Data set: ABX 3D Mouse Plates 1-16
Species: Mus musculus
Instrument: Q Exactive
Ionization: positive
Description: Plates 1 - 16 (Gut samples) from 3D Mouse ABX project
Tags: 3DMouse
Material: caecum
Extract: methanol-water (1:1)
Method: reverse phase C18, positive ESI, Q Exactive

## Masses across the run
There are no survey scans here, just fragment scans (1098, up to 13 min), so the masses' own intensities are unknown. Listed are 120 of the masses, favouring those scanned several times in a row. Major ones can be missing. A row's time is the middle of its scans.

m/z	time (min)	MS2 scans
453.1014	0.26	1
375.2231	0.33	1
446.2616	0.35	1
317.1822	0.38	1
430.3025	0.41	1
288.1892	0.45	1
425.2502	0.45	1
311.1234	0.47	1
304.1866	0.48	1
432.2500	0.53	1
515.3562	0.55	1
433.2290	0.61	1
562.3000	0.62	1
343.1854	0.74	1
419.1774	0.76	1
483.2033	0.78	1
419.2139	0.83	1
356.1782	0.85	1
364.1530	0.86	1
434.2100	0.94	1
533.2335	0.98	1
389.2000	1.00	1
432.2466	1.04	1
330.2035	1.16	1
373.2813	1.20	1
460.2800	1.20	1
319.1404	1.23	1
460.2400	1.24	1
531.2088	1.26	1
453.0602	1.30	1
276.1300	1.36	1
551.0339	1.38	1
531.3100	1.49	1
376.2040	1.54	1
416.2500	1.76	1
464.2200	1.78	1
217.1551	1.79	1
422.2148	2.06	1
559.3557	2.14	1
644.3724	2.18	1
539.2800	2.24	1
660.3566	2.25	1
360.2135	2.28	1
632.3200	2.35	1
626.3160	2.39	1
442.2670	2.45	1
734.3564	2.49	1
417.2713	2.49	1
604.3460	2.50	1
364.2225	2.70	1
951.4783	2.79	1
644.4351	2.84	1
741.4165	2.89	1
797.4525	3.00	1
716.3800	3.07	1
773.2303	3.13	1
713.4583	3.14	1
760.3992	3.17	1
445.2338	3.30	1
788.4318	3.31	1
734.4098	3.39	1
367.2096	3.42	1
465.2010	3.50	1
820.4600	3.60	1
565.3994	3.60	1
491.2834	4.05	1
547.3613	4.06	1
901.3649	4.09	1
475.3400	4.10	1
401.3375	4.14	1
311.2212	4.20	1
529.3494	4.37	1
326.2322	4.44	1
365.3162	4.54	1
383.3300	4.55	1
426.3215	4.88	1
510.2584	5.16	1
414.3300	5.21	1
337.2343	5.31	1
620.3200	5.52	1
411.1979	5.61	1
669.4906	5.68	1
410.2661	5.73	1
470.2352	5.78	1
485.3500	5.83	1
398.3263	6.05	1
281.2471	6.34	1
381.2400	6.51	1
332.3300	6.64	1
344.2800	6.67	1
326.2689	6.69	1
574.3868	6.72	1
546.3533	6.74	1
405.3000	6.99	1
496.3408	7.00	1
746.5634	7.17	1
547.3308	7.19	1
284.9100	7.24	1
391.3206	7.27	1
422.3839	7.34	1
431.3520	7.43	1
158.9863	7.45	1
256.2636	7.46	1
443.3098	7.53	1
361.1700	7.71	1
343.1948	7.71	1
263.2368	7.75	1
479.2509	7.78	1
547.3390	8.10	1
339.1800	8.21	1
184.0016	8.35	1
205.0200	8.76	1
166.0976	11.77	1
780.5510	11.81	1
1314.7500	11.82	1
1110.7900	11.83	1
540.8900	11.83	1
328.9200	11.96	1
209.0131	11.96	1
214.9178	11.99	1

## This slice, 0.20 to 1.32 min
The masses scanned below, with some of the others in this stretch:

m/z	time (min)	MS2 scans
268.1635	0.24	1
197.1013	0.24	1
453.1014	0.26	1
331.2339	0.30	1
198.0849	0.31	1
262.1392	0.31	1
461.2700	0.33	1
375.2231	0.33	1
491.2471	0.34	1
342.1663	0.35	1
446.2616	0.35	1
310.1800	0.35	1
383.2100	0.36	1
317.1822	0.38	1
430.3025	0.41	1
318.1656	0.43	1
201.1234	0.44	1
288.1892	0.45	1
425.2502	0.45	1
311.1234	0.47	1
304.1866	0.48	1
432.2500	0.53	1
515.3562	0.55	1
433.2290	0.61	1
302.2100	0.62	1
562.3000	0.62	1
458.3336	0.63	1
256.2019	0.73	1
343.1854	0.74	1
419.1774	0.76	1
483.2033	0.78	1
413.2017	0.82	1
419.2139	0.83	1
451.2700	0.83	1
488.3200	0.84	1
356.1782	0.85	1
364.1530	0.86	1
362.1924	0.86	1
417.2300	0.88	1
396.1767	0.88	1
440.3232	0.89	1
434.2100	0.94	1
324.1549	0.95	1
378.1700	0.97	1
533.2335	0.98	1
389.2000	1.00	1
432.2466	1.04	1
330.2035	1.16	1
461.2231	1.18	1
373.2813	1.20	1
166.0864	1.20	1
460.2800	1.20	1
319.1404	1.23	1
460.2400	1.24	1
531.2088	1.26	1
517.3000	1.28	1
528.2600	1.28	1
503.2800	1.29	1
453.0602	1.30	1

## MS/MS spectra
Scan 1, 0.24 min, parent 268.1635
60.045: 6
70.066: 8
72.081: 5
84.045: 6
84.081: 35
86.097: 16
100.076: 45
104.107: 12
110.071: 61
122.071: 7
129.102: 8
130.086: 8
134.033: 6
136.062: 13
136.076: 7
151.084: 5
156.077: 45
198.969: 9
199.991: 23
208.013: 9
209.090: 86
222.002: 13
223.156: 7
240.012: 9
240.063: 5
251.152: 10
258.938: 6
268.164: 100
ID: Ion formula C11H23N3NaO3+; adduct and structure open. This ion alone may not settle the call.
Peak assignments:
60.045 C2H6NO+
70.066 C4H8N+
72.081 C4H10N+
84.045 C4H6NO+
84.081 C5H10N+
86.097 C5H12N+
100.076 C5H10NO+
104.107 C5H14NO+
110.071 C5H8N3+
122.071 C6H8N3+
130.086 C6H12NO2+
136.076 C8H10NO+
151.084 C6H12N2NaO+
156.077 C6H10N3O2+
209.090 C8H14N2NaO3+ loss of C3H9N
268.164 C11H23N3NaO3+ (precursor)

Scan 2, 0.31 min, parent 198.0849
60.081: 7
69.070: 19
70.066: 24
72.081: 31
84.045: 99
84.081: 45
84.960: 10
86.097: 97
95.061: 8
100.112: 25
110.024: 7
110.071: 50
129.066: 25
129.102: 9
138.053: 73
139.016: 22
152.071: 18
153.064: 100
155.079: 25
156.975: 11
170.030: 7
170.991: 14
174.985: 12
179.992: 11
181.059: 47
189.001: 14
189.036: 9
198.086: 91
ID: [M+Na]+ of C6H13N3O3; best candidate, uncertain: Citrulline, NC(=O)NCCCC(N)C(=O)O.
Peak assignments:
60.081 C3H10N+
69.070 C5H9+
70.066 C4H8N+
72.081 C4H10N+
84.045 C4H6NO+
84.081 C5H10N+
86.097 C5H12N+
95.061 C5H7N2+
110.024 C5H4NO2+
110.071 C5H8N3+
129.066 C5H9N2O2+ loss of CH4NNaO
138.053 C5H9NNaO2+ loss of CH4N2O
153.064 C5H10N2NaO2+ loss of CH3NO
155.079 C5H12N2NaO2+ loss of HNCO
181.059 C6H10N2NaO3+ loss of NH3
198.086 C6H13N3NaO3+ (precursor)
Structure candidates for C6H13N3O3 [M+Na]+, most likely first:
Citrulline, NC(=O)NCCCC(N)C(=O)O, p=0.65
other, p=0.35

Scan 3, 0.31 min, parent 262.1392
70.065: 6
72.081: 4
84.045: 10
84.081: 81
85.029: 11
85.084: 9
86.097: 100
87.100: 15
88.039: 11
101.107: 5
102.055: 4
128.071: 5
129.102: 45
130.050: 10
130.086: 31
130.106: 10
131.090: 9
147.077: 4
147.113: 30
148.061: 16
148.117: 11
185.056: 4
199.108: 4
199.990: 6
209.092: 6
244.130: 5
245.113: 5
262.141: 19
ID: [M+H]+ of C10H19N3O5; a weak lead is Alpha-Aspartyl-lysine, NCCCCC(NC(=O)C(N)CC(=O)O)C(=O)O or something close to it. Likely class: Carboxylic acids and derivatives.
Peak assignments:
70.065 C4H8N+
84.045 C4H6NO+
84.081 C5H10N+
85.029 C4H5O2+
86.097 C5H12N+
88.039 C3H6NO2+
101.107 C5H13N2+
128.071 C6H10NO2+
130.050 C5H8NO3+
130.086 C6H12NO2+
147.077 C5H11N2O3+
147.113 C6H15N2O2+
148.061 C5H10NO4+
199.108 C9H15N2O3+ loss of CH5NO2
209.092 C10H13N2O3+ loss of 2 H2O + NH3
244.130 C10H18N3O4+ loss of H2O
245.113 C10H17N2O5+ loss of NH3
262.141 C10H20N3O5+ (precursor)
Structure candidates for C10H19N3O5 [M+H]+, most likely first:
Alpha-Aspartyl-lysine, NCCCCC(NC(=O)C(N)CC(=O)O)C(=O)O, p=0.37
H-Lys-Asp-OH, NCCCCC(N)C(=O)NC(CC(=O)O)C(=O)O, p=0.05
other, p=0.58

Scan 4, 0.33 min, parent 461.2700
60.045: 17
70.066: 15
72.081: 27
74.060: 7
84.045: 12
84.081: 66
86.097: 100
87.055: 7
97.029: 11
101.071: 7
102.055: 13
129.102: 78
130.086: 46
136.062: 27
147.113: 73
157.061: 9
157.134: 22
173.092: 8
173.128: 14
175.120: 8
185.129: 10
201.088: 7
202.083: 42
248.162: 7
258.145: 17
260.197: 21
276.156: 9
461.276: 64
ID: Small ions: 173.092 C7H13N2O3+, 157.134 C8H17N2O+, 157.061 C6H9N2O3+, 147.113 C6H15N2O2+, 136.062 C5H6N5+, 130.086 C6H12NO2+, 102.055 C4H8NO2+, 101.071 C4H9N2O+, 97.029 C5H5O2+, 87.055 C3H7N2O+, 86.097 C5H12N+, 84.081 C5H10N+, 84.045 C4H6NO+, 74.060 C3H8NO+, 72.081 C4H10N+, 70.066 C4H8N+, 60.045 C2H6NO+. No confident formula. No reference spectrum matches.

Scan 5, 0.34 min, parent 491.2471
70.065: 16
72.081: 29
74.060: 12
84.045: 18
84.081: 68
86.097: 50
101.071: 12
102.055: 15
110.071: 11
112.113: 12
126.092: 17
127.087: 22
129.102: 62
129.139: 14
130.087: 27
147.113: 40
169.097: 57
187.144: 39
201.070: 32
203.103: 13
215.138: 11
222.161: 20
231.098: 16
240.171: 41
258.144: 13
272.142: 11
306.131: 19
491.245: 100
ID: Small ions: 169.097 C8H13N2O2+, 147.113 C6H15N2O2+, 130.087 C6H12NO2+, 129.139 C7H17N2+, 127.087 C6H11N2O+, 126.092 C7H12NO+, 112.113 C7H14N+, 110.071 C5H8N3+, 102.055 C4H8NO2+, 101.071 C4H9N2O+, 86.097 C5H12N+, 84.081 C5H10N+, 84.045 C4H6NO+, 74.060 C3H8NO+, 72.081 C4H10N+, 70.065 C4H8N+. No confident formula. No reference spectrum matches.

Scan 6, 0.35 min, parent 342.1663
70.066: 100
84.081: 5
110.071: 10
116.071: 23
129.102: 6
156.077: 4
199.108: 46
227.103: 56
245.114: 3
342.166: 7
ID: [M+H]+ of C15H23N3O6; probably Pro-Glu-Pro, O=C(O)CCC(NC(=O)C1CCCN1)C(=O)N1CCCC1C(=O)O or a near isomer.
Peak assignments:
70.066 C4H8N+
84.081 C5H10N+
110.071 C5H8N3+
116.071 C5H10NO2+
199.108 C9H15N2O3+
227.103 C10H15N2O4+
342.166 C15H24N3O6+ (precursor)

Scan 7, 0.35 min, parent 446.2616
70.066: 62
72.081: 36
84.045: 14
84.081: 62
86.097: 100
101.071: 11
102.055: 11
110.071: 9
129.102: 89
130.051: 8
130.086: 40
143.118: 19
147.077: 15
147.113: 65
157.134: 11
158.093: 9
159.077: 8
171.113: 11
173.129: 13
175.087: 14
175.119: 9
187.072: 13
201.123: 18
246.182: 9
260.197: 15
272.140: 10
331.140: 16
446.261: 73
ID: C19H36N5O7+; most likely C19H35N5O7 as [M+H]+. No structure assigned.
Peak assignments:
70.066 C4H8N+
72.081 C4H10N+
84.045 C4H6NO+
84.081 C5H10N+
86.097 C5H12N+
101.071 C4H9N2O+
102.055 C4H8NO2+
110.071 C5H8N3+
130.051 C5H8NO3+
130.086 C6H12NO2+
143.118 C7H15N2O+
147.077 C5H11N2O3+
147.113 C6H15N2O2+
157.134 C8H17N2O+
158.093 C6H12N3O2+
159.077 C6H11N2O3+
171.113 C8H15N2O2+
173.129 C8H17N2O2+
175.087 C10H11N2O+
175.119 C6H15N4O2+
187.072 C7H11N2O4+
201.123 C9H17N2O3+
246.182 C11H24N3O3+
260.197 C12H26N3O3+
446.261 C19H36N5O7+ (precursor)

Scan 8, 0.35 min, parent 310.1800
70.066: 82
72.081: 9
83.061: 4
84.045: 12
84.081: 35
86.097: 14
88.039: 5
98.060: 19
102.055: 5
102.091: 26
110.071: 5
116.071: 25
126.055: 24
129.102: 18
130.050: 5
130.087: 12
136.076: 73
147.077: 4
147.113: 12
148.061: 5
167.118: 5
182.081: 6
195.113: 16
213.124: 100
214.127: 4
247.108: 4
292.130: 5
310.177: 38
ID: Tentative composition C20H24NO2+. This spectrum alone may not be enough to confirm it.
Peak assignments:
70.066 C4H8N+
72.081 C4H10N+
84.045 C4H6NO+
84.081 C5H10N+
86.097 C5H12N+
88.039 C3H6NO2+
98.060 C5H8NO+
102.055 C4H8NO2+
102.091 C5H12NO+
116.071 C5H10NO2+
126.055 C6H8NO2+
130.087 C6H12NO2+
136.076 C8H10NO+

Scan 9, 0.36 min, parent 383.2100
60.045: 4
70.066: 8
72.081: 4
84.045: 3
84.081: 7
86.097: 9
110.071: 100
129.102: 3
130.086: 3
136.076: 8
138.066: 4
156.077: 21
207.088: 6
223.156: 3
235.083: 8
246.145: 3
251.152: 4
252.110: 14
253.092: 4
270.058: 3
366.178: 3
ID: Small ions: 136.076 C8H10NO+, 110.071 C5H8N3+, 86.097 C5H12N+, 84.081 C5H10N+, 70.066 C4H8N+. No confident formula. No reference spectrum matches.

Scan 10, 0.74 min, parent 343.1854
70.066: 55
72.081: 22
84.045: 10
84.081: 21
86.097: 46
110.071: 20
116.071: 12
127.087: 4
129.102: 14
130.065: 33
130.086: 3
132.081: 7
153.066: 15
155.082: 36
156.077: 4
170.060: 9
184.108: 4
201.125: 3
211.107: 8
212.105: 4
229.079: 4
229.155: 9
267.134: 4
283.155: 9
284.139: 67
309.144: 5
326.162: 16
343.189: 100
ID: C17H23N6O2+; most likely C17H22N6O2 as [M+H]+. No structure assigned.
Peak assignments:
70.066 C4H8N+
72.081 C4H10N+
84.045 C4H6NO+
84.081 C5H10N+
86.097 C5H12N+
110.071 C5H8N3+
116.071 C5H10NO2+
127.087 C6H11N2O+
130.065 C9H8N+
130.086 C6H12NO2+
132.081 C9H10N+
153.066 C7H9N2O2+
155.082 C7H11N2O2+
156.077 C6H10N3O2+
170.060 C11H8NO+
184.108 C8H14N3O2+
211.107 C8H13N5O2+•
267.134 C14H15N6+ loss of C3H8O2
283.155 C16H19N4O+ loss of CH4N2O
284.139 C16H18N3O2+ loss of CH5N3
326.162 C17H20N5O2+ loss of NH3
343.189 C17H23N6O2+ (precursor)
Structure candidates for C17H22N6O2 [M+H]+, most likely first:
NC(N)=NCCCC1NC(=O)C(Cc2c[nH]c3ccccc23)NC1=O, p=0.50
other, p=0.50

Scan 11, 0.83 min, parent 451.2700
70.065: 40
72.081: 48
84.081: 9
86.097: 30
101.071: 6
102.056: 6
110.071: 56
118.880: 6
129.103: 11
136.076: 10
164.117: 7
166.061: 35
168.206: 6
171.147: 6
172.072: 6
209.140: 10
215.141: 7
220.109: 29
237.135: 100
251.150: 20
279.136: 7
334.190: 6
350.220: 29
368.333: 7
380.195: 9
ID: Small ions: 136.076 C8H10NO+, 110.071 C5H8N3+, 102.056 C4H8NO2+, 101.071 C4H9N2O+, 86.097 C5H12N+, 84.081 C5H10N+, 72.081 C4H10N+, 70.065 C4H8N+. No confident formula. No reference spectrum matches.

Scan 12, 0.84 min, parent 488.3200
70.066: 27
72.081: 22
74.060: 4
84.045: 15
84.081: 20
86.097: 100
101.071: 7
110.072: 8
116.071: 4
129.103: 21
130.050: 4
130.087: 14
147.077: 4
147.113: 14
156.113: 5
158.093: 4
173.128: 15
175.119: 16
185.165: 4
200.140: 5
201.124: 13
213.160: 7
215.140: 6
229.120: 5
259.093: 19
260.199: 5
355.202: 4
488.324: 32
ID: Small ions: 156.113 C7H14N3O+, 147.113 C6H15N2O2+, 130.087 C6H12NO2+, 101.071 C4H9N2O+, 86.097 C5H12N+, 84.081 C5H10N+, 84.045 C4H6NO+, 72.081 C4H10N+, 70.066 C4H8N+. No confident formula. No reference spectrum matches.

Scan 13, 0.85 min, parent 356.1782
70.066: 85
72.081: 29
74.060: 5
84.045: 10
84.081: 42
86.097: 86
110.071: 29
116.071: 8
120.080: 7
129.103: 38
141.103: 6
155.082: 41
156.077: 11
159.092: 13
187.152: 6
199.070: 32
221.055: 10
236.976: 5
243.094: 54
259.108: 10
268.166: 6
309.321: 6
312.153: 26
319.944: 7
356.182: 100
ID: C14H27N3NaO6+; most likely C14H27N3O6 as [M+Na]+. No structure assigned.
Peak assignments:
70.066 C4H8N+
72.081 C4H10N+
74.060 C3H8NO+
84.045 C4H6NO+
84.081 C5H10N+
86.097 C5H12N+
110.071 C5H8N3+
116.071 C5H10NO2+
120.080 C8H10N+
141.103 C7H13N2O+
155.082 C7H11N2O2+
156.077 C6H10N3O2+
159.092 C10H11N2+
199.070 C6H12N2NaO4+
243.094 C8H16N2NaO5+
268.166 C13H22N3O3+
312.153 C12H23N3NaO5+ loss of C2H4O
356.182 C14H27N3NaO6+ (precursor)

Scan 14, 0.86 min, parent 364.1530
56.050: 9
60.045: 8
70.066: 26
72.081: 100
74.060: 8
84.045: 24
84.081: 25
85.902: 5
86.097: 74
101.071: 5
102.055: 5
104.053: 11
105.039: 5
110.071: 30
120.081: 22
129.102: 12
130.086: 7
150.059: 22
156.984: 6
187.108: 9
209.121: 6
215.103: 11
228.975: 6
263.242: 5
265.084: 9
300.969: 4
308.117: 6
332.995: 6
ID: C14H26N3O6S+; most likely C14H25N3O6S as [M+H]+. No structure assigned.
Peak assignments:
56.050 C3H6N+
60.045 C2H6NO+
70.066 C4H8N+
72.081 C4H10N+
74.060 C3H8NO+
84.045 C4H6NO+
84.081 C5H10N+
86.097 C5H12N+
101.071 C4H9N2O+
102.055 C4H8NO2+
104.053 C4H10NS+
110.071 C5H8N3+
120.081 C8H10N+
130.086 C6H12NO2+
150.059 C5H12NO2S+
187.108 C8H15N2O3+
209.121 C9H21O3S+
215.103 C9H15N2O4+
308.117 C12H22NO6S+ loss of C2H4N2

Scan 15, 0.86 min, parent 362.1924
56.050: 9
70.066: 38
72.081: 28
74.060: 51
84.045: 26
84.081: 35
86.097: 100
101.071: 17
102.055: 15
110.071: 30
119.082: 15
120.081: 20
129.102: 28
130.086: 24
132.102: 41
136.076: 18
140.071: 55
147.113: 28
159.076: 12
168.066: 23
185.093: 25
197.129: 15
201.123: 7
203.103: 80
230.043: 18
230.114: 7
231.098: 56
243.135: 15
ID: C15H28N3O7+; most likely C15H27N3O7 as [M+H]+. No structure assigned.
Peak assignments:
56.050 C3H6N+
70.066 C4H8N+
72.081 C4H10N+
74.060 C3H8NO+
84.045 C4H6NO+
84.081 C5H10N+
86.097 C5H12N+
101.071 C4H9N2O+
102.055 C4H8NO2+
110.071 C5H8N3+
119.082 C4H11N2O2+
120.081 C8H10N+
130.086 C6H12NO2+
132.102 C6H14NO2+
136.076 C8H10NO+
140.071 C7H10NO2+
147.113 C6H15N2O2+
159.076 C6H11N2O3+
168.066 C8H10NO3+
185.093 C8H13N2O3+
197.129 C10H17N2O2+
201.123 C9H17N2O3+
203.103 C8H15N2O4+
230.043 C9H10O7+•
230.114 C9H16N3O4+
231.098 C9H15N2O5+
243.135 C11H19N2O4+
Structure candidates for C15H27N3O7 [M+H]+, most likely first:
Thr-Glu-Leu, CC(C)CC(NC(=O)C(CCC(=O)O)NC(=O)C(N)C(C)O)C(=O)O, p=0.25
Thr-Glu-Ile, CCC(C)C(NC(=O)C(CCC(=O)O)NC(=O)C(N)C(C)O)C(=O)O, p=0.09
other, p=0.66

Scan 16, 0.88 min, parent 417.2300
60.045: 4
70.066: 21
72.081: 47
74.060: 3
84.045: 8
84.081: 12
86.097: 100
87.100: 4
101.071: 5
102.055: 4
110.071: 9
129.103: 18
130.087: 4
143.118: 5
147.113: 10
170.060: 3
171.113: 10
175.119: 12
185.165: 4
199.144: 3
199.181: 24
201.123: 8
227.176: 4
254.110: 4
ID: Small ions: 171.113 C8H15N2O2+, 147.113 C6H15N2O2+, 110.071 C5H8N3+, 86.097 C5H12N+, 84.081 C5H10N+, 84.045 C4H6NO+, 72.081 C4H10N+, 70.066 C4H8N+. No confident formula. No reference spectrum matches.

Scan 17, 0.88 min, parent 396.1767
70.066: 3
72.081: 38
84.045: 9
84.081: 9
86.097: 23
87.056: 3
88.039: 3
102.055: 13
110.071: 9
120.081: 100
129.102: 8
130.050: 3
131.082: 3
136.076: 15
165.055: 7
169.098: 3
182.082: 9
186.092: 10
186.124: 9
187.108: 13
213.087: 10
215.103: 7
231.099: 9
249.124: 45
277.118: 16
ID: [M+H]+ of C18H25N3O7; a weak lead is Phe-Glu-Thr, CC(O)C(NC(=O)C(CCC(=O)O)NC(=O)C(N)Cc1ccccc1)C(=O)O or something close to it.
Peak assignments:
72.081 C4H10N+
84.045 C4H6NO+
84.081 C5H10N+
86.097 C5H12N+
102.055 C4H8NO2+
110.071 C5H8N3+
120.081 C8H10N+
136.076 C8H10NO+
165.055 C9H9O3+
182.082 C9H12NO3+
186.092 C12H12NO+
186.124 C8H16N3O2+
187.108 C8H15N2O3+
213.087 C9H13N2O4+
215.103 C9H15N2O4+
231.099 C9H15N2O5+
249.124 C13H17N2O3+
277.118 C14H17N2O4+
Structure candidates for C18H25N3O7 [M+H]+, most likely first:
Phe-Glu-Thr, CC(O)C(NC(=O)C(CCC(=O)O)NC(=O)C(N)Cc1ccccc1)C(=O)O, p=0.40
Glu-Phe-Thr, CC(O)C(NC(=O)C(Cc1ccccc1)NC(=O)C(N)CCC(=O)O)C(=O)O, p=0.20
other, p=0.40

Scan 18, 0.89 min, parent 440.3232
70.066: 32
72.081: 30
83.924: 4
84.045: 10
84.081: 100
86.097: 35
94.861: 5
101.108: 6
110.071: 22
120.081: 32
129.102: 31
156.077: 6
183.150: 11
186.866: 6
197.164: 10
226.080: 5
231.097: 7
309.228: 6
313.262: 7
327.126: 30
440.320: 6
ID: Tentative composition C22H42N5O4+. This ion alone may not settle the call.
Peak assignments:
70.066 C4H8N+
72.081 C4H10N+
84.045 C4H6NO+
84.081 C5H10N+
86.097 C5H12N+
101.108 C5H13N2+
110.071 C5H8N3+
120.081 C8H10N+
156.077 C6H10N3O2+
183.150 C10H19N2O+
309.228 C16H29N4O2+
440.320 C22H42N5O4+ (precursor)

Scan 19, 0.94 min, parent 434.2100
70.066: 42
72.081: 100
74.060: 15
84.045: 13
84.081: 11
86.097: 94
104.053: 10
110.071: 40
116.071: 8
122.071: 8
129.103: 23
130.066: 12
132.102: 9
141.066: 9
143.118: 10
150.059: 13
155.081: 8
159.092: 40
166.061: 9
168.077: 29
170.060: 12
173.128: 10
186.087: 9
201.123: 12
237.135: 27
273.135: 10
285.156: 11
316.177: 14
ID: Small ions: 159.092 C10H11N2+, 143.118 C7H15N2O+, 141.066 C6H9N2O2+, 130.066 C9H8N+, 122.071 C6H8N3+, 116.071 C5H10NO2+, 110.071 C5H8N3+, 86.097 C5H12N+, 84.081 C5H10N+, 84.045 C4H6NO+, 74.060 C3H8NO+, 72.081 C4H10N+, 70.066 C4H8N+. Ranked ion formulas (unconfirmed): C22H32N3O4S+, score 0.18. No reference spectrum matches.

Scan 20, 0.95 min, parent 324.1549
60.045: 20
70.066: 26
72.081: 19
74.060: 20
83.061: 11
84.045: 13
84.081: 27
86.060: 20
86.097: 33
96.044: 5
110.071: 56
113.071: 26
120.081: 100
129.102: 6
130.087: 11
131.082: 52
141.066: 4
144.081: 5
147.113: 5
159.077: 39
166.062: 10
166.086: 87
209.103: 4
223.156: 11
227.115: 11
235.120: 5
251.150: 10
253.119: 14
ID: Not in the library, but it fragments like Glu-Val-Phe (CC(C)C(NC(=O)C(N)CCC(=O)O)C(=O)NC(Cc1ccccc1)C(=O)O) offset by -70.0419 = -C4H6O. So [M+H]+ of C15H21N3O5. The scaffold is a hypothesis.
Peak assignments:
60.045 C2H6NO+
70.066 C4H8N+
72.081 C4H10N+
74.060 C3H8NO+
84.045 C4H6NO+
84.081 C5H10N+
86.060 C4H8NO+
86.097 C5H12N+
96.044 C5H6NO+
110.071 C5H8N3+
113.071 C5H9N2O+
120.081 C8H10N+
131.082 C5H11N2O2+
141.066 C6H9N2O2+
159.077 C6H11N2O3+
166.086 C9H12NO2+

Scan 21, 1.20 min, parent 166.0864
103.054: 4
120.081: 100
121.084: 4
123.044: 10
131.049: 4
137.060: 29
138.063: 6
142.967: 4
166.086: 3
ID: [M+H]+ of C9H11NO2. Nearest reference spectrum Phenylalanine, NC(Cc1ccccc1)C(=O)O; the fit is partial, so an isomer is as likely.
Peak assignments:
103.054 C8H7+ loss of CH5NO2
120.081 C8H10N+ loss of CH2O2
123.044 C7H7O2+ loss of C2H5N
131.049 C9H7O+ loss of H2O + NH3
137.060 C8H9O2+ loss of CH3N
166.086 C9H12NO2+ (precursor)

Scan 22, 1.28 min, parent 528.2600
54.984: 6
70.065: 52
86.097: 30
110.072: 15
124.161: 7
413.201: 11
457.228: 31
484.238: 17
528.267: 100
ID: Small ions: 86.097 C5H12N+, 70.065 C4H8N+. No confident formula. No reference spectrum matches.

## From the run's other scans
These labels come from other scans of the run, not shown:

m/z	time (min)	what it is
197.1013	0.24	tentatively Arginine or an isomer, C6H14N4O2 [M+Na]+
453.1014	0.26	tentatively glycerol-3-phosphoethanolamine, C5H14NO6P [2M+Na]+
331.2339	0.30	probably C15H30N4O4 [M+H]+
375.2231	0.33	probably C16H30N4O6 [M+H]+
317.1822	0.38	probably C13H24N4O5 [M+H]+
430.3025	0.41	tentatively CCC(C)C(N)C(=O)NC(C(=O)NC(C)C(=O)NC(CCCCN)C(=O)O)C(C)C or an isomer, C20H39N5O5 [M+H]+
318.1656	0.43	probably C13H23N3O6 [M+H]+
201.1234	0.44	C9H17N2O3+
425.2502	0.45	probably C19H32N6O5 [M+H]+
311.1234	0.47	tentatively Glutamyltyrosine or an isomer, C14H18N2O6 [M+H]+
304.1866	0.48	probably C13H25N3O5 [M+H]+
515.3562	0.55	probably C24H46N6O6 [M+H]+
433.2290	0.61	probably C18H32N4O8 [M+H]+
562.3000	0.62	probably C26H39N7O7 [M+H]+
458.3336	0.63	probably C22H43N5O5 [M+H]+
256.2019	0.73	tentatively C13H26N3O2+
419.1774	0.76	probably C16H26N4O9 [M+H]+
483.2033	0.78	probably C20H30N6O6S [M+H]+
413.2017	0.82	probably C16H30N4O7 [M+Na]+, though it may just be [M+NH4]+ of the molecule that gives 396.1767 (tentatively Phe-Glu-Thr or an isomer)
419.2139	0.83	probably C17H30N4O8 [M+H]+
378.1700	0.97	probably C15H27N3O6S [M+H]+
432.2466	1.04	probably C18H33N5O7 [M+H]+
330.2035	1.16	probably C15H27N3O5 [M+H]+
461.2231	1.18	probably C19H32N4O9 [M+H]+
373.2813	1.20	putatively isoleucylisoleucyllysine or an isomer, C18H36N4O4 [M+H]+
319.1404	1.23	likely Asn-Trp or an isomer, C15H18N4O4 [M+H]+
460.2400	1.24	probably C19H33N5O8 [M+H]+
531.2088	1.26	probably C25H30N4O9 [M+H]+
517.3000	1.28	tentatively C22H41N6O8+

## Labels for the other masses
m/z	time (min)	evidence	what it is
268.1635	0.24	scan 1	probably C11H23N3NaO3+
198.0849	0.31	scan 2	tentatively Citrulline, C6H13N3O3 [M+Na]+
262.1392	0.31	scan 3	tentatively Alpha-Aspartyl-lysine or an isomer, C10H19N3O5 [M+H]+
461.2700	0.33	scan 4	unlabelled
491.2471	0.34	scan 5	unlabelled
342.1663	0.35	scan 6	likely Pro-Glu-Pro or an isomer, C15H23N3O6 [M+H]+
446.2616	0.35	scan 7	probably C19H35N5O7 [M+H]+
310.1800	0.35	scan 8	tentatively C20H24NO2+
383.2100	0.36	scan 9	unlabelled
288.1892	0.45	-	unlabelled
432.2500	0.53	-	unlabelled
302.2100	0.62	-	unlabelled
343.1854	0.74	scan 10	probably C17H22N6O2 [M+H]+
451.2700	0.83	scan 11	unlabelled
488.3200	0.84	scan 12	unlabelled
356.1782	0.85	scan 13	probably C14H27N3O6 [M+Na]+
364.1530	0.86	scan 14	probably C14H25N3O6S [M+H]+
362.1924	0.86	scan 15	probably C15H27N3O7 [M+H]+
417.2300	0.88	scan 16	unlabelled
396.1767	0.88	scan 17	tentatively Phe-Glu-Thr or an isomer, C18H25N3O7 [M+H]+
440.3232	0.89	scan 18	tentatively C22H42N5O4+
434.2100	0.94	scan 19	unlabelled
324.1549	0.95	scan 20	probably C15H21N3O5 [M+H]+
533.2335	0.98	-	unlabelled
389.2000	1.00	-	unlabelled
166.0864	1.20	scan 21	tentatively Phenylalanine or an isomer, C9H11NO2 [M+H]+
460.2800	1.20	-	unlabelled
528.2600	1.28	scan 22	unlabelled
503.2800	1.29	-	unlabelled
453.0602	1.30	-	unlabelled